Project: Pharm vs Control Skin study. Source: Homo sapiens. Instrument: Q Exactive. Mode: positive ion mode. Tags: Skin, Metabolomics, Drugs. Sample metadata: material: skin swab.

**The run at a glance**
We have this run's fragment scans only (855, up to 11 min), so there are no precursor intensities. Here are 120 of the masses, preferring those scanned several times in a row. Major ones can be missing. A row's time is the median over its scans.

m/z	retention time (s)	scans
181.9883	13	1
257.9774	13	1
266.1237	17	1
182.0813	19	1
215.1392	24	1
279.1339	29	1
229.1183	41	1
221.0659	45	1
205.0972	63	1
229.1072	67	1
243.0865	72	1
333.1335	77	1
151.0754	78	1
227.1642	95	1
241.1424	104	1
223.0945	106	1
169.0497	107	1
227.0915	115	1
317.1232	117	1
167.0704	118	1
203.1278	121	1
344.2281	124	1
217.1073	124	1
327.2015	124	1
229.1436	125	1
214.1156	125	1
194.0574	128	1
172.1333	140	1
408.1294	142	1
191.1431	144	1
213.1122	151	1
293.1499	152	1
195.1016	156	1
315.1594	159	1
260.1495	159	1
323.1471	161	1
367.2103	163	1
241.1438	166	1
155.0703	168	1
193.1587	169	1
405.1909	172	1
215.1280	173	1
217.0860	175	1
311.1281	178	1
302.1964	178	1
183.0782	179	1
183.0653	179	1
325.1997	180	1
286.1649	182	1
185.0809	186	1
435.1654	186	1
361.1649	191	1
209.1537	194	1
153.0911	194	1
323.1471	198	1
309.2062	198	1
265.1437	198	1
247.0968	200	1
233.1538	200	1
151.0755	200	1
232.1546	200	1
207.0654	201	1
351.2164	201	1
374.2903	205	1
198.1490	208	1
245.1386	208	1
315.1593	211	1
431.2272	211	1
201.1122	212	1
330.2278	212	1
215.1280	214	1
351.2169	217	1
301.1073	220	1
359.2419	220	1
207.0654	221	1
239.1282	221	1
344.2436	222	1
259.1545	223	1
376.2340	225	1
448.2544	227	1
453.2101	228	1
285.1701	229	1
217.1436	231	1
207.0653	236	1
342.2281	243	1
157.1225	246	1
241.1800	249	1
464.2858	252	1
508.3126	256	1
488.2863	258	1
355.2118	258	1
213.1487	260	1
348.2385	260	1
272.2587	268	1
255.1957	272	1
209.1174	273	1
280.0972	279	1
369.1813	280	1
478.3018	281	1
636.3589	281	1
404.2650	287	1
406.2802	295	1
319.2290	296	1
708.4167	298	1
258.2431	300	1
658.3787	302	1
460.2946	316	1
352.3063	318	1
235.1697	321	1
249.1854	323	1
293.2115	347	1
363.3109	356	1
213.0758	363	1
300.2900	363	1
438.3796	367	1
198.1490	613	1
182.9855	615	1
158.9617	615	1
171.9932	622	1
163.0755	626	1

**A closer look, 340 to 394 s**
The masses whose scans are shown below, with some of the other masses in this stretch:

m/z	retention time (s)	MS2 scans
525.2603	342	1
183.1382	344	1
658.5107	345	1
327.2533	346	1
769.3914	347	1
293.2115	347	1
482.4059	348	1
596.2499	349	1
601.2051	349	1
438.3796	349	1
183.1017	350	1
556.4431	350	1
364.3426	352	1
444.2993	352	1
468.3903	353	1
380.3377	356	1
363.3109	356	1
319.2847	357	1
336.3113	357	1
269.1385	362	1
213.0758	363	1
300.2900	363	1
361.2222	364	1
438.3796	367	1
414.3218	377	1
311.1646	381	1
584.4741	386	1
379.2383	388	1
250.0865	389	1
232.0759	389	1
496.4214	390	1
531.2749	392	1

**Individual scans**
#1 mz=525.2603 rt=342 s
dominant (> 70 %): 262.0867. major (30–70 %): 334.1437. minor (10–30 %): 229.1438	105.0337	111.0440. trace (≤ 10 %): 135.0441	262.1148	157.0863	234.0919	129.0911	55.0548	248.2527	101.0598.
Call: Formula candidates: C29H37N2O7+, score 0.75. The first would be C29H36N2O7 as [M+H]+. Under C29H37N2O7+: fragments: 334.1437 C21H20NO3+, 262.0867 C17H12NO2+, 234.0919 C16H12NO+, 229.1438 C12H21O4+, 157.0863 C8H13O3+, 135.0441 C8H7O2+, 111.0440 C6H7O2+, 105.0337 C7H5O+.

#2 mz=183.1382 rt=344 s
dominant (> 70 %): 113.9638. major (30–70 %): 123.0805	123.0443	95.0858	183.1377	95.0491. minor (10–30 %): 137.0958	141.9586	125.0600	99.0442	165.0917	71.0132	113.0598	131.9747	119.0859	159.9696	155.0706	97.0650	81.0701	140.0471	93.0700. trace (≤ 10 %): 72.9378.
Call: Likely formula C11H18O2 ([M+H]+, ion C11H19O2+).
Peak formulas, by exact mass:
71.0132 C3H3O2+
81.0701 C6H9+
93.0700 C7H9+
95.0491 C6H7O+
95.0858 C7H11+
97.0650 C6H9O+
99.0442 C5H7O2+
113.0598 C6H9O2+
119.0859 C9H11+
125.0600 C7H9O2+
137.0958 C9H13O+
183.1377 C11H19O2+ precursor

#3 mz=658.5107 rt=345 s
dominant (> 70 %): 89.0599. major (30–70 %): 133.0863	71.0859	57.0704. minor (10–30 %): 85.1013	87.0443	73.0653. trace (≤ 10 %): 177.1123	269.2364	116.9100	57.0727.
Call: [M+NH4]+ of C33H68O11; a weak lead is C13-Alcohol-10-ethoxylate, CCCCCCCCCCCCCOCCOCCOCCOCCOCCOCCOCCOCCOCCOCCO or something close to it. Likely class: Organooxygen compounds.
Possible structures for C33H68O11 [M+NH4]+ (probability):
0.38 C13-Alcohol-10-ethoxylate, CCCCCCCCCCCCCOCCOCCOCCOCCOCCOCCOCCOCCOCCOCCO
0.04 CC(C)CCCCCCCCCCOCCOCCOCCOCCOCCOCCOCCOCCOCCOCCO
0.58 none of these
Peak formulas, by exact mass:
57.0704 C4H9+
71.0859 C5H11+
73.0653 C4H9O+
85.1013 C6H13+
87.0443 C4H7O2+
89.0599 C4H9O2+
133.0863 C6H13O3+
177.1123 C8H17O4+

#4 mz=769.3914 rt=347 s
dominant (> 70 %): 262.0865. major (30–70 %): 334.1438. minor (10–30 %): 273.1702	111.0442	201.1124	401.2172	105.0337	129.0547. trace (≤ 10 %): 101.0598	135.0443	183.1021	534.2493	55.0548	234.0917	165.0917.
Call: Small ions: 129.0547 C6H9O3+, 111.0442 C6H7O2+, 101.0598 C5H9O2+.

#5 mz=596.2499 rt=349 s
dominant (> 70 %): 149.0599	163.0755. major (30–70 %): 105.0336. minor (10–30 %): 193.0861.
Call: Likely formula C32H34O10 ([M+NH4]+, ion C32H38NO10+).
Peak formulas, by exact mass:
105.0336 C7H5O+
149.0599 C9H9O2+
163.0755 C10H11O2+
193.0861 C11H13O3+

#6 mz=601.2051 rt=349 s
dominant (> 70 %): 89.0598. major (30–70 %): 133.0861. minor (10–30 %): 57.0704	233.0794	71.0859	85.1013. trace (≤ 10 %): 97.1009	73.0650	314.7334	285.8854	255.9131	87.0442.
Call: Comes out with scan 5, and together they fit one molecule, C32H34O10, as [M+NH4]+ there and [M+Na]+ here. That would make the ion C32H34NaO10+.
Peak formulas, by exact mass:
57.0704 C4H9+
71.0859 C5H11+
73.0650 C4H9O+
85.1013 C6H13+
87.0442 C4H7O2+
89.0598 C4H9O2+
97.1009 C7H13+
133.0861 C6H13O3+
233.0794 C11H14NaO4+

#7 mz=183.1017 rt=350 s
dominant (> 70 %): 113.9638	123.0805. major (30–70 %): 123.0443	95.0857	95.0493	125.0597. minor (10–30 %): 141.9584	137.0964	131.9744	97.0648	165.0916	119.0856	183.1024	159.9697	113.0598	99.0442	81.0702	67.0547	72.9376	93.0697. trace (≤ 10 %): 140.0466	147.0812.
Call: Likely formula C10H14O3 ([M+H]+, ion C10H15O3+).
Peak formulas, by exact mass:
67.0547 C5H7+
81.0702 C6H9+
93.0697 C7H9+
95.0493 C6H7O+
95.0857 C7H11+
97.0648 C6H9O+
99.0442 C5H7O2+
113.0598 C6H9O2+
119.0856 C9H11+
123.0443 C7H7O2+
125.0597 C7H9O2+
137.0964 C9H13O+
147.0812 C10H11O+
165.0916 C10H13O2+
183.1024 C10H15O3+ precursor

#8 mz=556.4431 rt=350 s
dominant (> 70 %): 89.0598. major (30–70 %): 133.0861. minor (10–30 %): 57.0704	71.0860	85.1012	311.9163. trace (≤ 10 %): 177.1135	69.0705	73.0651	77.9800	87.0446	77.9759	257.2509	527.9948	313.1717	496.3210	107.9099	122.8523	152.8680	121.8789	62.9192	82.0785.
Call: [M+NH4]+ of C28H58O9; probably Octaethylene glycol monododecyl ether, CCCCCCCCCCCCOCCOCCOCCOCCOCCOCCOCCOCCO or a near isomer.
Peak formulas, by exact mass:
57.0704 C4H9+
69.0705 C5H9+
71.0860 C5H11+
73.0651 C4H9O+
85.1012 C6H13+
87.0446 C4H7O2+
89.0598 C4H9O2+
133.0861 C6H13O3+

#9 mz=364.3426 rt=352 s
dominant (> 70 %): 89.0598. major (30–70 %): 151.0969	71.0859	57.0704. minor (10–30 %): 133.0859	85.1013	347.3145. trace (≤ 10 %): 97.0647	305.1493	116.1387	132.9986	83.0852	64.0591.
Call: [M+NH4]+ of C20H42O4; a weak lead is 2-[2-(2-tetradecoxyethoxy)ethoxy]ethanol, CCCCCCCCCCCCCCOCCOCCOCCO or something close to it.
Possible structures for C20H42O4 [M+NH4]+ (probability):
0.40 2-[2-(2-tetradecoxyethoxy)ethoxy]ethanol, CCCCCCCCCCCCCCOCCOCCOCCO
0.60 none of these
Peak formulas, by exact mass:
57.0704 C4H9+
71.0859 C5H11+
83.0852 C6H11+
85.1013 C6H13+
97.0647 C6H9O+
151.0969 C6H15O4+

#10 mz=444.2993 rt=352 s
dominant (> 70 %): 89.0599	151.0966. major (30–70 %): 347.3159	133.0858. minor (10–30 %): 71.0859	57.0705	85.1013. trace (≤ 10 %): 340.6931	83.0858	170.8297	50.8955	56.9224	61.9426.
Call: [M+NH4]+ of C20H42O7S; probably 2-[2-(2-tetradecoxyethoxy)ethoxy]ethyl hydrogen sulfate, CCCCCCCCCCCCCCOCCOCCOCCOS(=O)(=O)O or a near isomer.
Peak formulas, by exact mass:
57.0705 C4H9+
71.0859 C5H11+
83.0858 C6H11+
85.1013 C6H13+
89.0599 C4H9O2+
133.0858 C6H13O3+
151.0966 C6H15O4+
347.3159 C20H43O4+

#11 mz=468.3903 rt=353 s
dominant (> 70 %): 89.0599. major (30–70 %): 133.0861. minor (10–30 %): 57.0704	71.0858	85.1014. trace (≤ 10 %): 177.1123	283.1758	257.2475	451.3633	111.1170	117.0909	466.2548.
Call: [M+NH4]+ of C24H50O7; a weak lead is Hexaethylene glycol monododecyl ether, CCCCCCCCCCCCOCCOCCOCCOCCOCCOCCO or something close to it.
Peak formulas, by exact mass:
57.0704 C4H9+
71.0858 C5H11+
85.1014 C6H13+
111.1170 C8H15+
257.2475 C16H33O2+
283.1758 C12H27O7+
451.3633 C24H51O7+

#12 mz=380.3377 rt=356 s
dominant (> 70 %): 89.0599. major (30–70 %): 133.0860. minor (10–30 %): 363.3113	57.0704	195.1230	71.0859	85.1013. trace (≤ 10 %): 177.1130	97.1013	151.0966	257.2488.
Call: [M+NH4]+ of C20H42O5; probably 3,6,9,12-Tetraoxatetracosan-1-ol, CCCCCCCCCCCCOCCOCCOCCOCCO or a near isomer.
Peak formulas, by exact mass:
57.0704 C4H9+
71.0859 C5H11+
85.1013 C6H13+
97.1013 C7H13+
151.0966 C6H15O4+
195.1230 C8H19O5+
363.3113 C20H43O5+

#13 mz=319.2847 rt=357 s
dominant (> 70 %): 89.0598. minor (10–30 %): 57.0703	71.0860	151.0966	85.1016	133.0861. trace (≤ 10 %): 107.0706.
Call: [M+H]+, C18H38O4, CCCCCCCCCCCCOCCOCCOCCO, Triethylene Glycol Monododecyl Ether [level 2] The spectrum does not place double bonds or branches.
Peak formulas, by exact mass:
57.0703 C4H9+
71.0860 C5H11+
85.1016 C6H13+
107.0706 C4H11O3+
151.0966 C6H15O4+

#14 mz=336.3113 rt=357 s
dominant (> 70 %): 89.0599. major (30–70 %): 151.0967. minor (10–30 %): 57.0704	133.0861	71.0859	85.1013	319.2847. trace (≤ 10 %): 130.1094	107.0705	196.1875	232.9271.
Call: Elutes with scan 13, and together they fit one molecule, C18H38O4, as [M+H]+ there and [M+NH4]+ here. [M+NH4]+ of C18H38O4; probably Triethylene Glycol Monododecyl Ether, CCCCCCCCCCCCOCCOCCOCCO or a near isomer.
Peak formulas, by exact mass:
57.0704 C4H9+
71.0859 C5H11+
85.1013 C6H13+
107.0705 C4H11O3+
151.0967 C6H15O4+
319.2847 C18H39O4+

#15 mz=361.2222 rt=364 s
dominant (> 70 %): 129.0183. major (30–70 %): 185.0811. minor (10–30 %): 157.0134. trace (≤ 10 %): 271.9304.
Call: Likely Tributyl citrate, CCCCOC(=O)CC(O)(CC(=O)OCCCC)C(=O)OCCCC (C18H32O7, [M+H]+).
Possible structures for C18H32O7 [M+H]+ (probability):
0.82 Tributyl citrate, CCCCOC(=O)CC(O)(CC(=O)OCCCC)C(=O)OCCCC
0.05 tris(2-methylpropyl) 2-hydroxypropane-1,2,3-tricarboxylate, CC(C)COC(=O)CC(O)(CC(=O)OCC(C)C)C(=O)OCC(C)C
0.13 none of these
Peak formulas, by exact mass:
129.0183 C5H5O4+
157.0134 C6H5O5+
185.0811 C9H13O4+

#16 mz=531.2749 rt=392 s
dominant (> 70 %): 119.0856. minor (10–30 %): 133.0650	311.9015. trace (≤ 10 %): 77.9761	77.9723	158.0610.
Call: Formula candidates: C33H39O6+, score 0.38. Small ions: 119.0856 C9H11+.

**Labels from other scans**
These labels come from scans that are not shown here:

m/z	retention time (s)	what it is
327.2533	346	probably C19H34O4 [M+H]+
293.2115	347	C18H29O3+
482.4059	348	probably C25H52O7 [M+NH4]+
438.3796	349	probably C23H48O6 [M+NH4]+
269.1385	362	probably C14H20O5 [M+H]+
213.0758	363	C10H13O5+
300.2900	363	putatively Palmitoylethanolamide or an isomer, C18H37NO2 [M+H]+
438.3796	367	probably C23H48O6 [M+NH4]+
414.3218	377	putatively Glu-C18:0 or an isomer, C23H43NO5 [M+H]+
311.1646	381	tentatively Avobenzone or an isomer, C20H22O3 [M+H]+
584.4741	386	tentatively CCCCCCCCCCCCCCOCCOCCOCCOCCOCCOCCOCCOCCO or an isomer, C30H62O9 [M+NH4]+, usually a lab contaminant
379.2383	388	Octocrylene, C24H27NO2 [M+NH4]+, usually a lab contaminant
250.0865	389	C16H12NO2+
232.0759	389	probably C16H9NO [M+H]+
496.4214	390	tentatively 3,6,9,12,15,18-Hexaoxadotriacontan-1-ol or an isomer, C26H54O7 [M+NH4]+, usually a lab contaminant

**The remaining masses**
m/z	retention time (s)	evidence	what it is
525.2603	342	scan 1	unlabelled
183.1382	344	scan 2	probably C11H18O2 [M+H]+
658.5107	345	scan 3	tentatively C13-Alcohol-10-ethoxylate or an isomer, C33H68O11 [M+NH4]+, usually a lab contaminant
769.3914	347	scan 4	unlabelled
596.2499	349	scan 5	probably C32H34O10 [M+NH4]+
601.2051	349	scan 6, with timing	probably [M+Na]+ of the molecule that gives 596.2499 (C32H34O10)
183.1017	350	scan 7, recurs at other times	probably C10H14O3 [M+H]+ (perhaps background, or a peak's tail)
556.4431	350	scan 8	likely Octaethylene glycol monododecyl ether or an isomer, C28H58O9 [M+NH4]+, usually a lab contaminant
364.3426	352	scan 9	tentatively 2-[2-(2-tetradecoxyethoxy)ethoxy]ethanol or an isomer, C20H42O4 [M+NH4]+, usually a lab contaminant
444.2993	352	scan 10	likely 2-[2-(2-tetradecoxyethoxy)ethoxy]ethyl hydrogen sulfate or an isomer, C20H42O7S [M+NH4]+, usually a lab contaminant
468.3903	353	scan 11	tentatively Hexaethylene glycol monododecyl ether or an isomer, C24H50O7 [M+NH4]+, usually a lab contaminant
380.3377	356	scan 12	likely 3,6,9,12-Tetraoxatetracosan-1-ol or an isomer, C20H42O5 [M+NH4]+, usually a lab contaminant
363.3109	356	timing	probably [M+H]+ of the molecule that gives 380.3377 (likely 3,6,9,12-Tetraoxatetracosan-1-ol or an isomer), usually a lab contaminant
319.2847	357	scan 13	putatively Triethylene Glycol Monododecyl Ether or an isomer, C18H38O4 [M+H]+, usually a lab contaminant
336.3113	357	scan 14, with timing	probably [M+NH4]+ of the molecule that gives 319.2847 (putatively Triethylene Glycol Monododecyl Ether or an isomer), usually a lab contaminant
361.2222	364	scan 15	likely Tributyl citrate, C18H32O7 [M+H]+, usually a lab contaminant
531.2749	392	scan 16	unlabelled

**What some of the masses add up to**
- At 349 s, 2 masses probably come from one molecule, C32H34O10: 596.2499 [M+NH4]+ and 601.2051 [M+Na]+.
- At 356 s, 2 masses probably come from one molecule, likely 3,6,9,12-Tetraoxatetracosan-1-ol or an isomer (C20H42O5), usually a lab contaminant: 380.3377 [M+NH4]+ and 363.3109 [M+H]+.
- At 357 s, 2 masses probably come from one molecule, putatively Triethylene Glycol Monododecyl Ether or an isomer (C18H38O4), usually a lab contaminant: 319.2847 [M+H]+ and 336.3113 [M+NH4]+.